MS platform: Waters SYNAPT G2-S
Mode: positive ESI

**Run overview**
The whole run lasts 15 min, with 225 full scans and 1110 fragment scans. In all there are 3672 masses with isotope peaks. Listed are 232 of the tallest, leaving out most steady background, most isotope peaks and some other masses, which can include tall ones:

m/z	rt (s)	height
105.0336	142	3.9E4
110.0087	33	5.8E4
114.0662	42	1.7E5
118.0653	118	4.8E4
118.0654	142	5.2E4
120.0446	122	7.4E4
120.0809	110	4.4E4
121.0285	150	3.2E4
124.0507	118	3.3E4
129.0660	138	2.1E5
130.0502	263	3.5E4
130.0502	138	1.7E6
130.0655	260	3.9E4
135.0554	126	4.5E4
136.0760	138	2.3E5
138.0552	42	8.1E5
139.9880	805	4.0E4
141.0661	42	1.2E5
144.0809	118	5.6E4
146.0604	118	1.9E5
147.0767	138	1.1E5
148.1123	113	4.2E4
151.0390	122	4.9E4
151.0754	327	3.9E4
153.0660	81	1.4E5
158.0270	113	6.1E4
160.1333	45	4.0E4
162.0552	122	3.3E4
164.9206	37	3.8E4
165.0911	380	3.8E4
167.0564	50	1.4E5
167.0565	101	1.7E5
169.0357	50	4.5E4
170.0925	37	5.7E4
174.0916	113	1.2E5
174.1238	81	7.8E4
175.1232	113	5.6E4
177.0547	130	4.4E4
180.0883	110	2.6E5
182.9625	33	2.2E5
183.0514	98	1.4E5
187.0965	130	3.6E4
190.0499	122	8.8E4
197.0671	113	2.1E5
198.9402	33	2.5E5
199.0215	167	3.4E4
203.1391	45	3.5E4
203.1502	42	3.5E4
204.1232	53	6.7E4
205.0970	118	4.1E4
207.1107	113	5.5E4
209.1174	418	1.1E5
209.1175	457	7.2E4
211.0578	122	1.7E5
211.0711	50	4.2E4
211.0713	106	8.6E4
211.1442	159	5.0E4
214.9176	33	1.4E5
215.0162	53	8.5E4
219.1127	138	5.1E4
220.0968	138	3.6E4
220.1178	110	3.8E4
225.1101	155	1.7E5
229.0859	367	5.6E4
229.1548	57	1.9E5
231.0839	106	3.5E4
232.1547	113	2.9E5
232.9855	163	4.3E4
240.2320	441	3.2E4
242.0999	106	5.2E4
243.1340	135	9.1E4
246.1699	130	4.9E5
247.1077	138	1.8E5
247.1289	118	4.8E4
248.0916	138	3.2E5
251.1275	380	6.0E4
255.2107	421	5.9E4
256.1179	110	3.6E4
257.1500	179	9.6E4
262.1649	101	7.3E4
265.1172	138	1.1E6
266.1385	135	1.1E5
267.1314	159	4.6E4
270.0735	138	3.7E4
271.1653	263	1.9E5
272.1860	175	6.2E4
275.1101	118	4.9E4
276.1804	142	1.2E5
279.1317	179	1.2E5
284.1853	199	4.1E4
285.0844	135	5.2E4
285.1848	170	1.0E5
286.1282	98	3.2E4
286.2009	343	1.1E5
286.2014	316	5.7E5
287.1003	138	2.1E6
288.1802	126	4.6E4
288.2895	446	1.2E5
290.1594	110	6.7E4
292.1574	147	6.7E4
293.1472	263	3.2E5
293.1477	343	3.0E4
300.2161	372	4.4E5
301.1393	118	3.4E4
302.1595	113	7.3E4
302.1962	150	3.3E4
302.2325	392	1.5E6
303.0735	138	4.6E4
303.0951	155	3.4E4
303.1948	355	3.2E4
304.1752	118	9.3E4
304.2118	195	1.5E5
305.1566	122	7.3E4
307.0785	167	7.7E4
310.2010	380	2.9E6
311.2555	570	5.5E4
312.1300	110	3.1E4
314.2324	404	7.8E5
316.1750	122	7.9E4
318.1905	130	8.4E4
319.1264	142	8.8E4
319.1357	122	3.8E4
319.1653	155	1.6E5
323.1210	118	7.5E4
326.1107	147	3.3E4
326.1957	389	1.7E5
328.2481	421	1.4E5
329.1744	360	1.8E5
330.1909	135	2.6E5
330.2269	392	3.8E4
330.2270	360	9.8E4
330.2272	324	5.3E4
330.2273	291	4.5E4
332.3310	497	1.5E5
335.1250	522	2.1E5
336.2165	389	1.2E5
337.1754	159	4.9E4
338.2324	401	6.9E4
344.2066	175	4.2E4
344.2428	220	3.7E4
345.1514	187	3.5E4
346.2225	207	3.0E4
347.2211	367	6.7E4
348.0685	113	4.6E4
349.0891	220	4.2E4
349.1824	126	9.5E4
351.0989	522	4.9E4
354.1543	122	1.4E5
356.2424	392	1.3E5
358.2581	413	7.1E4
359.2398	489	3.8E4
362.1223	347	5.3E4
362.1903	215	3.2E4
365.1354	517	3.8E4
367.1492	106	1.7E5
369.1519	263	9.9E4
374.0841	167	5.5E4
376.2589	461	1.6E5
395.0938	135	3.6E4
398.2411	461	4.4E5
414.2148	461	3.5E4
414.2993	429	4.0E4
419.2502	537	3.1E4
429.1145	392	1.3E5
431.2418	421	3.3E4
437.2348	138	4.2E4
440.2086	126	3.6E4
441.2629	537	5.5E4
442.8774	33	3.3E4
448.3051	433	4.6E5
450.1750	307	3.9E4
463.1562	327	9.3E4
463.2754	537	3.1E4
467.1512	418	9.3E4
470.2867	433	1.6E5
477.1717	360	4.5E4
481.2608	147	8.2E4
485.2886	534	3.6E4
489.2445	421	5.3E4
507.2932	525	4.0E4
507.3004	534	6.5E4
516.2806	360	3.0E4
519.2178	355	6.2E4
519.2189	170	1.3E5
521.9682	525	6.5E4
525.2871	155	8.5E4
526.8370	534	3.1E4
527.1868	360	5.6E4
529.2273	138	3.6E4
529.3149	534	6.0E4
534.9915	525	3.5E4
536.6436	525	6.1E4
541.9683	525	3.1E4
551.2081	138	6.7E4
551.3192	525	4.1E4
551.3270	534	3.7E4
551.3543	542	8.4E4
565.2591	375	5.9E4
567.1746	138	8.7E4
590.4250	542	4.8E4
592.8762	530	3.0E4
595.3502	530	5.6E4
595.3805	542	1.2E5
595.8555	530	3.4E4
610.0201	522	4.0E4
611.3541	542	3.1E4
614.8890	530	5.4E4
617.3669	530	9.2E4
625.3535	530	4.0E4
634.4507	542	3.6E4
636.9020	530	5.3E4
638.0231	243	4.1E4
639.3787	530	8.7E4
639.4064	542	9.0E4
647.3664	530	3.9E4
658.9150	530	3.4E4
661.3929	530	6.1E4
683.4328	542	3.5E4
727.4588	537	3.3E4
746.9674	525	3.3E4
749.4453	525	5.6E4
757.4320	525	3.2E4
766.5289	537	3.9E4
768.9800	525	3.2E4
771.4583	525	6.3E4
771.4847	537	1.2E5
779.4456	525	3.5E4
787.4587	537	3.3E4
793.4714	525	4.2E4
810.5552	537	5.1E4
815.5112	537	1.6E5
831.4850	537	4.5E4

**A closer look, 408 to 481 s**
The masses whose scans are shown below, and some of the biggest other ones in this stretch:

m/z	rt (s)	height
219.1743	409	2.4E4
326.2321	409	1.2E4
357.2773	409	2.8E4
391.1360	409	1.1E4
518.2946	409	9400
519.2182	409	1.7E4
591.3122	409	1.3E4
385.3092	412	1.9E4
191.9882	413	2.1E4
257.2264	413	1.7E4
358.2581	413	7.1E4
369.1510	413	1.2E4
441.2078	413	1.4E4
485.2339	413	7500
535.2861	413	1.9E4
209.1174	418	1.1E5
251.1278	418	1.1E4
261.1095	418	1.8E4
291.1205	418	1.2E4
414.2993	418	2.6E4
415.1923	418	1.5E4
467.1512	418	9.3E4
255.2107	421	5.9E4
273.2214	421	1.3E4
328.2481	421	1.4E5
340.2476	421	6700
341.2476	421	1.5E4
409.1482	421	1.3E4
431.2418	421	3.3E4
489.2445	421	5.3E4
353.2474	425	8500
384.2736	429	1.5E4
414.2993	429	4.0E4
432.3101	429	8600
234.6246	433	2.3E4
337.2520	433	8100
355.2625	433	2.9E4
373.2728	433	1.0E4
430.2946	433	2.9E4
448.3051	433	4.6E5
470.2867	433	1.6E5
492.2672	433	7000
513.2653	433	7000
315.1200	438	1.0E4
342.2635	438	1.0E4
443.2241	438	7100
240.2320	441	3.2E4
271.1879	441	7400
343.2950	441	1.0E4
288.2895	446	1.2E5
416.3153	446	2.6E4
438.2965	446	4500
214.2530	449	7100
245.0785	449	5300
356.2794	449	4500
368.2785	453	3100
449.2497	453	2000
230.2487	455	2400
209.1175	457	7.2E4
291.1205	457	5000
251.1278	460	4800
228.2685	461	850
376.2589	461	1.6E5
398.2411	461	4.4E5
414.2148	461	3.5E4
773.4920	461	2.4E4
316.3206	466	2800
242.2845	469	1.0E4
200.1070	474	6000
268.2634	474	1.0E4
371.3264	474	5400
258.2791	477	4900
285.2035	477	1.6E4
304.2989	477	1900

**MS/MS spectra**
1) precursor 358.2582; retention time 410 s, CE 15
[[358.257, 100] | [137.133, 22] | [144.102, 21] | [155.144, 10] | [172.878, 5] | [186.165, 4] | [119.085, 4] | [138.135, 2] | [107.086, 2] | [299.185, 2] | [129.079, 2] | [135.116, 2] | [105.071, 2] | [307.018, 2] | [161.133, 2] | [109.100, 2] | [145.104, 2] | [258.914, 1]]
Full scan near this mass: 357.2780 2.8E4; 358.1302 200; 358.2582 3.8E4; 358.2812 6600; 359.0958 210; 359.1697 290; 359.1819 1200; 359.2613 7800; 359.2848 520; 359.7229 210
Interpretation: C19H36NO5+; most likely C19H35NO5 as [M+H]+. No structure assigned. (p = 0.83).
Peaks: 358.257 = C19H36NO5+ precursor | 299.185 = C16H27O5+ (loss of C3H9N) | 161.133 = C12H17+ | 155.144 = C10H19O+ | 144.102 = C7H14NO2+ | 137.133 = C10H17+ | 135.116 = C10H15+ | 119.085 = C9H11+ | 107.086 = C8H11+ | 105.071 = C8H9+

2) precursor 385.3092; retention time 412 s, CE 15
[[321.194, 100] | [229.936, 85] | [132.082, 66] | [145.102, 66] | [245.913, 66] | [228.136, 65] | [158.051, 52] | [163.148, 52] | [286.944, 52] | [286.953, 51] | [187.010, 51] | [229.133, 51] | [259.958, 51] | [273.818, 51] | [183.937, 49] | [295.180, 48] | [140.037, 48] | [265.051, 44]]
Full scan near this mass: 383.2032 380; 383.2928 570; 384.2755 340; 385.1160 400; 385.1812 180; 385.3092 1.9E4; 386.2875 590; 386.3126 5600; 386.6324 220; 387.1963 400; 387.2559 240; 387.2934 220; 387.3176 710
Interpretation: Composition C26H41O2+; not identified further. A better scan would help confirm this. Some main peaks are unassigned, so the spectrum may be mixed.

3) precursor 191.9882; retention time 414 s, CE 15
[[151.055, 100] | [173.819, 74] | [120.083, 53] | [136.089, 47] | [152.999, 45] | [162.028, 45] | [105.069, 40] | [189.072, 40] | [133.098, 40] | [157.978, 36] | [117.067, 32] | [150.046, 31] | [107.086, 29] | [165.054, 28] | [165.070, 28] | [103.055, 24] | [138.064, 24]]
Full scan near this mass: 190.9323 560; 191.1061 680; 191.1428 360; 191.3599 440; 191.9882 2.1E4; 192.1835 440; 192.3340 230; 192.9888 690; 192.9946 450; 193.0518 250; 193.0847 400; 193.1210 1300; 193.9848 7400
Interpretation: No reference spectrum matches. No confident formula.

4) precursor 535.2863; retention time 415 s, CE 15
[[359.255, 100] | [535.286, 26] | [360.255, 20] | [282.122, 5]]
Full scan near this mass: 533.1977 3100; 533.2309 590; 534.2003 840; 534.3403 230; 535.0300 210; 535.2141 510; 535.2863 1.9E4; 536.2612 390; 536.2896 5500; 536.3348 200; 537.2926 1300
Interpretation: C27H44NaO9+; most likely C27H44O9 as [M+Na]+. No structure assigned. (p = 0.92). Likely class: Steroids and steroid derivatives. A better scan would help confirm this.
Peaks: 535.286 = C27H44NaO9+ precursor | 359.255 = C21H36NaO3+
Ranked candidates for C27H44O9 [M+Na]+: Pregnanetriol 3a-O-b-glucuronide, CC(O)C1(O)CCC2C3CCC4CC(OC5OC(C(=O)O)C(O)C(O)C5O)CCC4(C)C3CCC21C, p=8% | CC(O)C1CCC2C3CC(O)C4CC(OC5OC(C(=O)O)C(O)C(O)C5O)CCC4(C)C3CCC12C, p=4% | not listed, p=88%

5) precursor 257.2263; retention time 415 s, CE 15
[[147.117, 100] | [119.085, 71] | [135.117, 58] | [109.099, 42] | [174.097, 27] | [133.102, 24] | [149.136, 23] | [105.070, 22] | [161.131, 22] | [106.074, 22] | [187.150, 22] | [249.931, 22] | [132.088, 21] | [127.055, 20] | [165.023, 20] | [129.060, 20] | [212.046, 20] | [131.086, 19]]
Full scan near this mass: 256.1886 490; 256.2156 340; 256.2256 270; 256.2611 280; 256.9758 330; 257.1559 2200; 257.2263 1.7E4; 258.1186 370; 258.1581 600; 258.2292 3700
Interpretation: Tentative composition C19H29+. Some main peaks are unassigned, so the spectrum may be mixed.

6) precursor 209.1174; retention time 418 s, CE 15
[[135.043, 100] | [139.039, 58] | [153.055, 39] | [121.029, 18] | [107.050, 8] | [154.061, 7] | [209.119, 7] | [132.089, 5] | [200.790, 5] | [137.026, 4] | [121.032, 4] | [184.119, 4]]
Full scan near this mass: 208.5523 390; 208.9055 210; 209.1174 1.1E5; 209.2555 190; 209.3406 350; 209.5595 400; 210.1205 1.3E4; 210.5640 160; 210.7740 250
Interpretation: C12H17O3+; most likely C12H16O3 as [M+H]+. No structure assigned. (p = 0.83).
Peaks: 209.119 = C12H17O3+ precursor | 153.055 = C8H9O3+ (loss of C4H8) | 139.039 = C7H7O3+ (loss of C5H10) | 135.043 = C8H7O2+ (loss of C4H10O) | 121.029 = C7H5O2+ (loss of C5H12O) | 107.050 = C7H7O+

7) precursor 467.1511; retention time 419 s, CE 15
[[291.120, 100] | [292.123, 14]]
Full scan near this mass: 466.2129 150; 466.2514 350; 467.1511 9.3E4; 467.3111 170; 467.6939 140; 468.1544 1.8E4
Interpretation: Tentative composition C20H28NaO11+. (p = 0.63).
Peaks: 291.120 = C14H20NaO5+

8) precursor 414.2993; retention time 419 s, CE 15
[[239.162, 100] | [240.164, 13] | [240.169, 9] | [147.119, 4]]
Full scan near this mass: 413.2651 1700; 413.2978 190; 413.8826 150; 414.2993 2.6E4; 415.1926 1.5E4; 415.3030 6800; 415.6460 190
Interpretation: Composition C26H40NO3+; not identified further. A better scan would help confirm this.

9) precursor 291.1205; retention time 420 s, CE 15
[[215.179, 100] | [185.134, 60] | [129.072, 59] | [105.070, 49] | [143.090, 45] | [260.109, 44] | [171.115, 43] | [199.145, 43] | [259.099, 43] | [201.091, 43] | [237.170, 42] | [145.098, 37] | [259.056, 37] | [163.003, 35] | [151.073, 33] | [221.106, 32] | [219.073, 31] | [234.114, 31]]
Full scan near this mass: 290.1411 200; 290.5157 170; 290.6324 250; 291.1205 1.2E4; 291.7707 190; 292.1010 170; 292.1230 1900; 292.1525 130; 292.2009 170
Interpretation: Appears at about the same time as scan 7, which has this ion among its fragments, so it may be a piece formed before the scan. Going by this scan only: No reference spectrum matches. No confident formula. Low-mass fragments fit 105.070 C8H9+.

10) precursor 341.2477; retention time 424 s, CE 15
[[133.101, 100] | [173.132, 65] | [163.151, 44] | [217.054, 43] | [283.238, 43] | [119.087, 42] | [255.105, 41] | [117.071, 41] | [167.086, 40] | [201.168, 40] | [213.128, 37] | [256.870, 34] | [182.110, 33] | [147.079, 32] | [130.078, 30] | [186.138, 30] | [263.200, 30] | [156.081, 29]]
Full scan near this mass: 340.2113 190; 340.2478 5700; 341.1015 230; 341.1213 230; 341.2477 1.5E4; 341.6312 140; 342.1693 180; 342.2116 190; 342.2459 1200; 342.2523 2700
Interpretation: Composition C23H33O2+; not identified further. A better scan would help confirm this. Some main peaks are unassigned, so the spectrum may be mixed.

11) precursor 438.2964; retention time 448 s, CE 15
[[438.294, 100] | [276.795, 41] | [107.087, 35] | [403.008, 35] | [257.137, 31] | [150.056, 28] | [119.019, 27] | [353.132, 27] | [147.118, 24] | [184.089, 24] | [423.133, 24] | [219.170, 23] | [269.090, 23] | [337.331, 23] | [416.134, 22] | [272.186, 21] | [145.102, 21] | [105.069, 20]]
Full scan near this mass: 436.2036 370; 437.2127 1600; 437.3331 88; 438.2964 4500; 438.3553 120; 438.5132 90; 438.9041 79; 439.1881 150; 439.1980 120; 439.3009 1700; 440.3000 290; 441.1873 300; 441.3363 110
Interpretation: Tentative composition C26H41NNaO3+. Another ion of the same compound would help confirm this.

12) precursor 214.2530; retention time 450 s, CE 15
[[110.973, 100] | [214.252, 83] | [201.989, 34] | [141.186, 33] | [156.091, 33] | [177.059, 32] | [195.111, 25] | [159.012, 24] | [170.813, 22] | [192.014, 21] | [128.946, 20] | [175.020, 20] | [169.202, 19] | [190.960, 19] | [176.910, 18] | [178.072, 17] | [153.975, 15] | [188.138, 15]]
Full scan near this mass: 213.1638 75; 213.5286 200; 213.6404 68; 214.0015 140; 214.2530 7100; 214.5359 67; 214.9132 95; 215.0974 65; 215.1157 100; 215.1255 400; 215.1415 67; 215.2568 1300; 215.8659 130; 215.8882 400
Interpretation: Tentative composition C14H32N+. Some main peaks are unassigned, so the spectrum may be mixed.

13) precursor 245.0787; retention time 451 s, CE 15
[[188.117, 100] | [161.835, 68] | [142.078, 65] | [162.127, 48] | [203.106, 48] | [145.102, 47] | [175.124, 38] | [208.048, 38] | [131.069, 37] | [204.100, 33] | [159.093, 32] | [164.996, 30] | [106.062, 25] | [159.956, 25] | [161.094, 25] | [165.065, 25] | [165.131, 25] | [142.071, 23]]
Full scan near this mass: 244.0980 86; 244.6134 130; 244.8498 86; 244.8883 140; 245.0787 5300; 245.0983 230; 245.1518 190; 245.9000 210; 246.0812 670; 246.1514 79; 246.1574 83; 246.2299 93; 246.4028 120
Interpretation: Tentative composition C12H14NaO4+. The call may need more than this one scan. Some main peaks are unassigned, so the spectrum may be mixed.

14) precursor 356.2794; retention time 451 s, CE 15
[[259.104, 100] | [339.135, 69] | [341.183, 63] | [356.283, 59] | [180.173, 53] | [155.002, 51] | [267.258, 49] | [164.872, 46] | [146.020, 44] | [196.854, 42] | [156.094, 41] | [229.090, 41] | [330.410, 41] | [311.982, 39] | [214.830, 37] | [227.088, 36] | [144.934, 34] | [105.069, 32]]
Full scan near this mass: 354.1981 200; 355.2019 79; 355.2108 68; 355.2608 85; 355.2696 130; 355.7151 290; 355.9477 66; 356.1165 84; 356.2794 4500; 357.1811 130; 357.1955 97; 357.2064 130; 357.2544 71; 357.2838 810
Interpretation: Tentative composition C20H38NO4+. A better scan would help confirm this. Some main peaks are unassigned, so the spectrum may be mixed.

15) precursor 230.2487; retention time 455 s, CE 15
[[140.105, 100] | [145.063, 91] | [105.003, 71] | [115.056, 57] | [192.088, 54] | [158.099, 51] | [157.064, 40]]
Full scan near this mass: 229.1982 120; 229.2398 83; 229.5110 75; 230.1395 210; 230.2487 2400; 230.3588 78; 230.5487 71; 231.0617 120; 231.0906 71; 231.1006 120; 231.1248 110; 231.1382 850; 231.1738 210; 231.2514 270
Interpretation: Tentative composition C14H32NO+. A better scan would help confirm this. Some main peaks are unassigned, so the spectrum may be mixed.

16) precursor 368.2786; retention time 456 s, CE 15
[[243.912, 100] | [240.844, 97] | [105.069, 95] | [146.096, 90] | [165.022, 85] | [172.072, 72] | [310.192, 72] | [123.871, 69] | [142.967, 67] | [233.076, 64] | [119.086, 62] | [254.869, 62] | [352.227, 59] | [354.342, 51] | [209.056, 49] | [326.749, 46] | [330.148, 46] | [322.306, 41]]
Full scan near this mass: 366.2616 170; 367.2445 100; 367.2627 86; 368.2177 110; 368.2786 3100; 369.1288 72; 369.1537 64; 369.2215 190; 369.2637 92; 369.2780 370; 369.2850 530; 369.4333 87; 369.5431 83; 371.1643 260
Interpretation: Tentative composition C21H38NO4+. A better scan would help confirm this. Some main peaks are unassigned, so the spectrum may be mixed.

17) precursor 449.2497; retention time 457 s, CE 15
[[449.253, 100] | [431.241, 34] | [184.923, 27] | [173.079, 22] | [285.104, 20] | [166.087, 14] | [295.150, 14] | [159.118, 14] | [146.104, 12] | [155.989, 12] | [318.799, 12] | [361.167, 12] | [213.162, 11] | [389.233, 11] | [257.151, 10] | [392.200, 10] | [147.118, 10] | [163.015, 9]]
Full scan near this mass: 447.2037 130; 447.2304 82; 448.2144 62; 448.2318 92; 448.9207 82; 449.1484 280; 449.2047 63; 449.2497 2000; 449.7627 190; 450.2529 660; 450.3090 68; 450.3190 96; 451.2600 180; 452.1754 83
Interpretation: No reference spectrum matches. No confident formula. Mass differences fit H2O to 431.241. Low-mass fragments fit 159.118 C12H15+, 147.118 C11H15+.

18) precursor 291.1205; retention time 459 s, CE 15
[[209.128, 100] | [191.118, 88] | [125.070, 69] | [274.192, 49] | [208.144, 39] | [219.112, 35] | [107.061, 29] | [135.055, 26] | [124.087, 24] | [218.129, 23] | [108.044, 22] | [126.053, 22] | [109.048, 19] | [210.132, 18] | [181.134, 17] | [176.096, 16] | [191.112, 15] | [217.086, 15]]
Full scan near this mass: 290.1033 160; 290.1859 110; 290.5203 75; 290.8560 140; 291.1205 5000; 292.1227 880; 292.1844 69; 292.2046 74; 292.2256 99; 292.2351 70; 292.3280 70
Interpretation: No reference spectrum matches. No confident formula.

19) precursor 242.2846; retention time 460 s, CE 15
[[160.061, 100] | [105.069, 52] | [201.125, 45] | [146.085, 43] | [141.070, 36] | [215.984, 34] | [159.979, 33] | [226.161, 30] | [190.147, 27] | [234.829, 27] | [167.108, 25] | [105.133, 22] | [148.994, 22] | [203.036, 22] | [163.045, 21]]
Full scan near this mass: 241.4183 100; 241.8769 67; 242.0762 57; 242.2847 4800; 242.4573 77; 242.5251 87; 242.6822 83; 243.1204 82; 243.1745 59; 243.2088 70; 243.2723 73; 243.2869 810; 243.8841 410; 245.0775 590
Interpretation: Tentative composition C16H36N+. A better scan would help confirm this. Some main peaks are unassigned, so the spectrum may be mixed.

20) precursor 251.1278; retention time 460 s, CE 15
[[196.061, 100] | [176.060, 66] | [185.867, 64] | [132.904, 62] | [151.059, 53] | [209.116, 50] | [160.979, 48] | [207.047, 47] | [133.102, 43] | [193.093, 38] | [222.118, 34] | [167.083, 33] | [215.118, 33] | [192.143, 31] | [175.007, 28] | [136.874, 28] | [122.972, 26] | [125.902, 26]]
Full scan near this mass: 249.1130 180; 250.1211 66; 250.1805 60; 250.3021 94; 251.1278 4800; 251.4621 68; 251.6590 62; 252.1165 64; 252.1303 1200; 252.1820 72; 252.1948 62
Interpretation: Tentative composition C14H19O4+. A better scan would help confirm this. Some main peaks are unassigned, so the spectrum may be mixed.

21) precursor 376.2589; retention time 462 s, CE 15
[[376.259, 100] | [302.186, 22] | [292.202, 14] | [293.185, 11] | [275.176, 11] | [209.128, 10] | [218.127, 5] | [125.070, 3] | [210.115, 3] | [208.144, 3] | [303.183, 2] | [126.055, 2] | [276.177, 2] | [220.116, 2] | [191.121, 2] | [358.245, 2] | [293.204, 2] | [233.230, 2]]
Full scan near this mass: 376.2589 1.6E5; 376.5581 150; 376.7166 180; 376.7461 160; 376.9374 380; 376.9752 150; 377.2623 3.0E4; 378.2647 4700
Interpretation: [M+H]+ of C21H33N3O3; best candidate, uncertain: CC(C)(C)C(=O)Nc1cc(NC(=O)C(C)(C)C)cc(NC(=O)C(C)(C)C)c1. (p = 0.68).
Peaks: 376.259 = C21H34N3O3+ precursor | 302.186 = C17H24N3O2+ (loss of C4H10O) | 293.185 = C16H25N2O3+ (loss of C5H9N) | 292.202 = C16H26N3O2+ (loss of C5H8O) | 275.176 = C16H23N2O2+ | 209.128 = C11H17N2O2+ | 208.144 = C11H18N3O+ | 126.055 = C6H8NO2+ | 125.070 = C6H9N2O+
Ranked candidates for C21H33N3O3 [M+H]+: CC(C)(C)C(=O)Nc1cc(NC(=O)C(C)(C)C)cc(NC(=O)C(C)(C)C)c1, p=68% | not listed, p=32%

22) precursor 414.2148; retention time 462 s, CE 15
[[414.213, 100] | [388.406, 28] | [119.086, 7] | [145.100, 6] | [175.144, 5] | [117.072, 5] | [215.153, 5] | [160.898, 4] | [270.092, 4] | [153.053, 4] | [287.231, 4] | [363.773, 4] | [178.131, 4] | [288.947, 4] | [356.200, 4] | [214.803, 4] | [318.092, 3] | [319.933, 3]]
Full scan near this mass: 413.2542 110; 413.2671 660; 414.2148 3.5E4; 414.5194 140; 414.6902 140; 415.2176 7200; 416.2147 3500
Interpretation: Comes out with scan 21, and together they fit one molecule, C21H33N3O3, as [M+H]+ there and [M+K]+ here. So this ion is probably C21H33KN3O3+.

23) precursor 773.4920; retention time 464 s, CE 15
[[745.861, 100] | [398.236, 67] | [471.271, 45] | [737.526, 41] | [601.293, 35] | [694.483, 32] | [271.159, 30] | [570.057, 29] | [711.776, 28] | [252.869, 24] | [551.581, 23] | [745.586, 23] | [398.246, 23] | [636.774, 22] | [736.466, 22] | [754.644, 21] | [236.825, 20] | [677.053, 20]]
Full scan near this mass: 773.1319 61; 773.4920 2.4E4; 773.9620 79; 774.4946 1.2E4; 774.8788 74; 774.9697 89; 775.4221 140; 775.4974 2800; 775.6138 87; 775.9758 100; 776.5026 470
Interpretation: Elutes with scan 21, and together they fit one molecule, C21H33N3O3, as [M+H]+ there and [2M+Na]+ here. The ion is then C42H66N6NaO6+.

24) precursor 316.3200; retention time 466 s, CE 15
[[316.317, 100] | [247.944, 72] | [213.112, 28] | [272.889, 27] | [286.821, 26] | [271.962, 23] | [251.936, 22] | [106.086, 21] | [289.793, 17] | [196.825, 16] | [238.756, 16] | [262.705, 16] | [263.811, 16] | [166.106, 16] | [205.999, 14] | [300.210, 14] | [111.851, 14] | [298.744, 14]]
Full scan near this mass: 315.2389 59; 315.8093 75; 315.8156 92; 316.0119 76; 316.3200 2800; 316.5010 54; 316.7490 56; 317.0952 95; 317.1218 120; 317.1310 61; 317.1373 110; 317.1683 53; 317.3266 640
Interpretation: Tentative composition C19H42NO2+. A better scan would help confirm this. Some main peaks are unassigned, so the spectrum may be mixed.

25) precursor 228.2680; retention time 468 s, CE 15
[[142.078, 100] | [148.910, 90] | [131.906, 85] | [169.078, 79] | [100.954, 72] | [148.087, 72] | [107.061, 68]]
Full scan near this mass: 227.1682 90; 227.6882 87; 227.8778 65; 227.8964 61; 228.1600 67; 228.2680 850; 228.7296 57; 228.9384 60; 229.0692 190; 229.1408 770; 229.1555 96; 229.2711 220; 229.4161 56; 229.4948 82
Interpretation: Tentative composition C15H34N+. Some main peaks are unassigned, so the spectrum may be mixed. The spectrum may be mixed.

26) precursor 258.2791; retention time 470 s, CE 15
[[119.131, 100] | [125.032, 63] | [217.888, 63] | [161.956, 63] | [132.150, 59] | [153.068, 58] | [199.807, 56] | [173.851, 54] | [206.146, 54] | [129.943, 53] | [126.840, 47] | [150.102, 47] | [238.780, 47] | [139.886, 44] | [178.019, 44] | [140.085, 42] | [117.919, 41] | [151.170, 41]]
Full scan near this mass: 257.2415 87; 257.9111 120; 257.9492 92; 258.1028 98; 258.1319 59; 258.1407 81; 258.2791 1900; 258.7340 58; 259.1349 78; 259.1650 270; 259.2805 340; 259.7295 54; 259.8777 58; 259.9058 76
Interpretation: Tentative composition C16H36NO+. A better scan would help confirm this. Some main peaks are unassigned, so the spectrum may be mixed.

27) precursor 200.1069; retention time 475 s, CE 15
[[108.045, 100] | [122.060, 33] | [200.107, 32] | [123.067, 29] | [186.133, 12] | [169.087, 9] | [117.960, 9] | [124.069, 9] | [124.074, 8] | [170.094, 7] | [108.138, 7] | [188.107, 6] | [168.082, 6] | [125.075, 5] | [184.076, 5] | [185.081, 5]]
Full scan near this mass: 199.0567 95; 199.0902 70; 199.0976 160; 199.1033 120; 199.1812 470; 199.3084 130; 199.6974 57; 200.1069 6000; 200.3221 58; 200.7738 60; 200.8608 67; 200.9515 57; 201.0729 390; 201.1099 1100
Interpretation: [M+H]+ of C13H13NO; best candidate, uncertain: 4-methoxy-N-phenylaniline, COc1ccc(Nc2ccccc2)cc1. (p = 0.65).
Peaks: 200.107 = C13H14NO+ precursor | 184.076 = C12H10NO+ (loss of CH4) | 168.082 = C12H10N+ (loss of CH4O) | 122.060 = C7H8NO+ (loss of C6H6) | 108.045 = C6H6NO+ (loss of C7H8)
Ranked candidates for C13H13NO [M+H]+: 4-methoxy-N-phenylaniline, COc1ccc(Nc2ccccc2)cc1, p=65% | not listed, p=35%

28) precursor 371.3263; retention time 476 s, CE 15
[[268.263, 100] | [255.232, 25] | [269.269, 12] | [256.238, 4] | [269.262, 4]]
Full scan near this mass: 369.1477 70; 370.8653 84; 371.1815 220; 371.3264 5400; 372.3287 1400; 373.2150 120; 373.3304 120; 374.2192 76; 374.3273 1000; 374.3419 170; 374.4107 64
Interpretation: Tentative composition C21H43N2O3+. (p = 0.77).
Peaks: 268.263 = C17H34NO+ | 255.232 = C16H31O2+

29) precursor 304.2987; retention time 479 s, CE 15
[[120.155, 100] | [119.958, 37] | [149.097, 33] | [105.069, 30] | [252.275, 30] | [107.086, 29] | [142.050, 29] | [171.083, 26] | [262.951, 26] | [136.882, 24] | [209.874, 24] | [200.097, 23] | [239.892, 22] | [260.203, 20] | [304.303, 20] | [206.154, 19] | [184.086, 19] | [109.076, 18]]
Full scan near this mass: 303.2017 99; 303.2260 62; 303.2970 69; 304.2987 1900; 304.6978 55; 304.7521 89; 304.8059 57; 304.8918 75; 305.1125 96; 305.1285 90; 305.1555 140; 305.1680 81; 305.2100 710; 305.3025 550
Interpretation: Tentative composition C21H38N+. A better scan would help confirm this. Some main peaks are unassigned, so the spectrum may be mixed.

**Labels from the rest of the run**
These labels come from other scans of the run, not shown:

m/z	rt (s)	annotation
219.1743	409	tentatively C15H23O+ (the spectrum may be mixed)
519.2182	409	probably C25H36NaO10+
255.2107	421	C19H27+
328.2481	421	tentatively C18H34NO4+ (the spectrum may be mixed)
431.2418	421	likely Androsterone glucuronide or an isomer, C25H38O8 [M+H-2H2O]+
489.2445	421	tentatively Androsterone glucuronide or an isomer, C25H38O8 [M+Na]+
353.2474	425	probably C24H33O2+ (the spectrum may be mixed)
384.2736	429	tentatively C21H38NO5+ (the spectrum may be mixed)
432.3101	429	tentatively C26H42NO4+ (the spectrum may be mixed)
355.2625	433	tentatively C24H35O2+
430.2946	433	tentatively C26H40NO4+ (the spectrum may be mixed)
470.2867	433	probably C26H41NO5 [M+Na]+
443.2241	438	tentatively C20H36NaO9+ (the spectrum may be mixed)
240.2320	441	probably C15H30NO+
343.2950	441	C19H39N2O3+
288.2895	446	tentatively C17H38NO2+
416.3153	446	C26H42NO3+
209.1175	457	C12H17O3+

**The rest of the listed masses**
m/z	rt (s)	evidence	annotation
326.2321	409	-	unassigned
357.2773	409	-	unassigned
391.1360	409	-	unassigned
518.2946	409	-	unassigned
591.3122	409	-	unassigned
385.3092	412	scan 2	probably C26H41O2+ (the spectrum may be mixed)
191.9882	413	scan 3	unassigned
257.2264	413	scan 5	tentatively C19H29+ (the spectrum may be mixed)
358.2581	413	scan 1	probably C19H35NO5 [M+H]+
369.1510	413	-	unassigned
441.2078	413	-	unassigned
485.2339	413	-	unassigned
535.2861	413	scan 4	probably C27H44O9 [M+Na]+
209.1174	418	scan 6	probably C12H16O3 [M+H]+
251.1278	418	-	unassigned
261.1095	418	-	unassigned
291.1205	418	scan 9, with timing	probably an in-source fragment of the molecule that gives 467.1512 (tentatively C20H28NaO11+)
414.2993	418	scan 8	probably C26H40NO3+
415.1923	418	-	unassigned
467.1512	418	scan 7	tentatively C20H28NaO11+
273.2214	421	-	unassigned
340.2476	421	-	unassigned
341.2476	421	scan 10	probably C23H33O2+ (the spectrum may be mixed)
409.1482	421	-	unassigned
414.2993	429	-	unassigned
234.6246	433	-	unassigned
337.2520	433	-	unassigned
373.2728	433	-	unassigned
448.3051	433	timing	probably [M+H]+ of the molecule that gives 470.2867 (C26H41NO5)
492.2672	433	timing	probably [M+2Na-H]+ of the molecule that gives 470.2867 (C26H41NO5)
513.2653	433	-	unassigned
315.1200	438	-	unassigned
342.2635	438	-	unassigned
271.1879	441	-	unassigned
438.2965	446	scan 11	tentatively C26H41NNaO3+
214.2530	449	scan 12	tentatively C14H32N+ (the spectrum may be mixed)
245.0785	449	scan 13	tentatively C12H14NaO4+ (the spectrum may be mixed)
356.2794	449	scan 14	tentatively C20H38NO4+ (the spectrum may be mixed)
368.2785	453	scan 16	tentatively C21H38NO4+ (the spectrum may be mixed)
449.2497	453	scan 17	unassigned
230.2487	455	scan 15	tentatively C14H32NO+ (the spectrum may be mixed)
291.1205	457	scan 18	unassigned
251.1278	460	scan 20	tentatively C14H19O4+ (the spectrum may be mixed)
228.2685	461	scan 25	tentatively C15H34N+ (the spectrum may be mixed)
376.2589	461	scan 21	tentatively CC(C)(C)C(=O)Nc1cc(NC(=O)C(C)(C)C)cc(NC(=O)C(C)(C)C)c1, C21H33N3O3 [M+H]+, usually a lab contaminant
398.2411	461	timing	probably [M+Na]+ of the molecule that gives 376.2589 (C21H33N3O3), usually a lab contaminant
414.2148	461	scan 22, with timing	probably [M+K]+ of the molecule that gives 376.2589 (C21H33N3O3), usually a lab contaminant
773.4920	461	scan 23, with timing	probably [2M+Na]+ of the molecule that gives 376.2589 (C21H33N3O3), usually a lab contaminant
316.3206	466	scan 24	tentatively C19H42NO2+ (the spectrum may be mixed)
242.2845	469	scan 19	tentatively C16H36N+ (the spectrum may be mixed)
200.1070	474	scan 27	tentatively 4-methoxy-N-phenylaniline, C13H13NO [M+H]+, usually a lab contaminant
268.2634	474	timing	probably an in-source fragment of the molecule that gives 371.3264 (tentatively C21H43N2O3+)
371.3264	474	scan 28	tentatively C21H43N2O3+
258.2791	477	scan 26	tentatively C16H36NO+ (the spectrum may be mixed)
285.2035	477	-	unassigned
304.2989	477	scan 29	tentatively C21H38N+ (the spectrum may be mixed)

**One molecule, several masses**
- At 433 s, 3 masses probably come from one molecule, C26H41NO5: 470.2867 [M+Na]+, 448.3051 [M+H]+ and 492.2672 [M+2Na-H]+.
- At 461 s, 4 masses probably come from one molecule, tentatively CC(C)(C)C(=O)Nc1cc(NC(=O)C(C)(C)C)cc(NC(=O)C(C)(C)C)c1 (C21H33N3O3), usually a lab contaminant: 376.2589 [M+H]+, 398.2411 [M+Na]+, 414.2148 [M+K]+ and 773.4920 [2M+Na]+.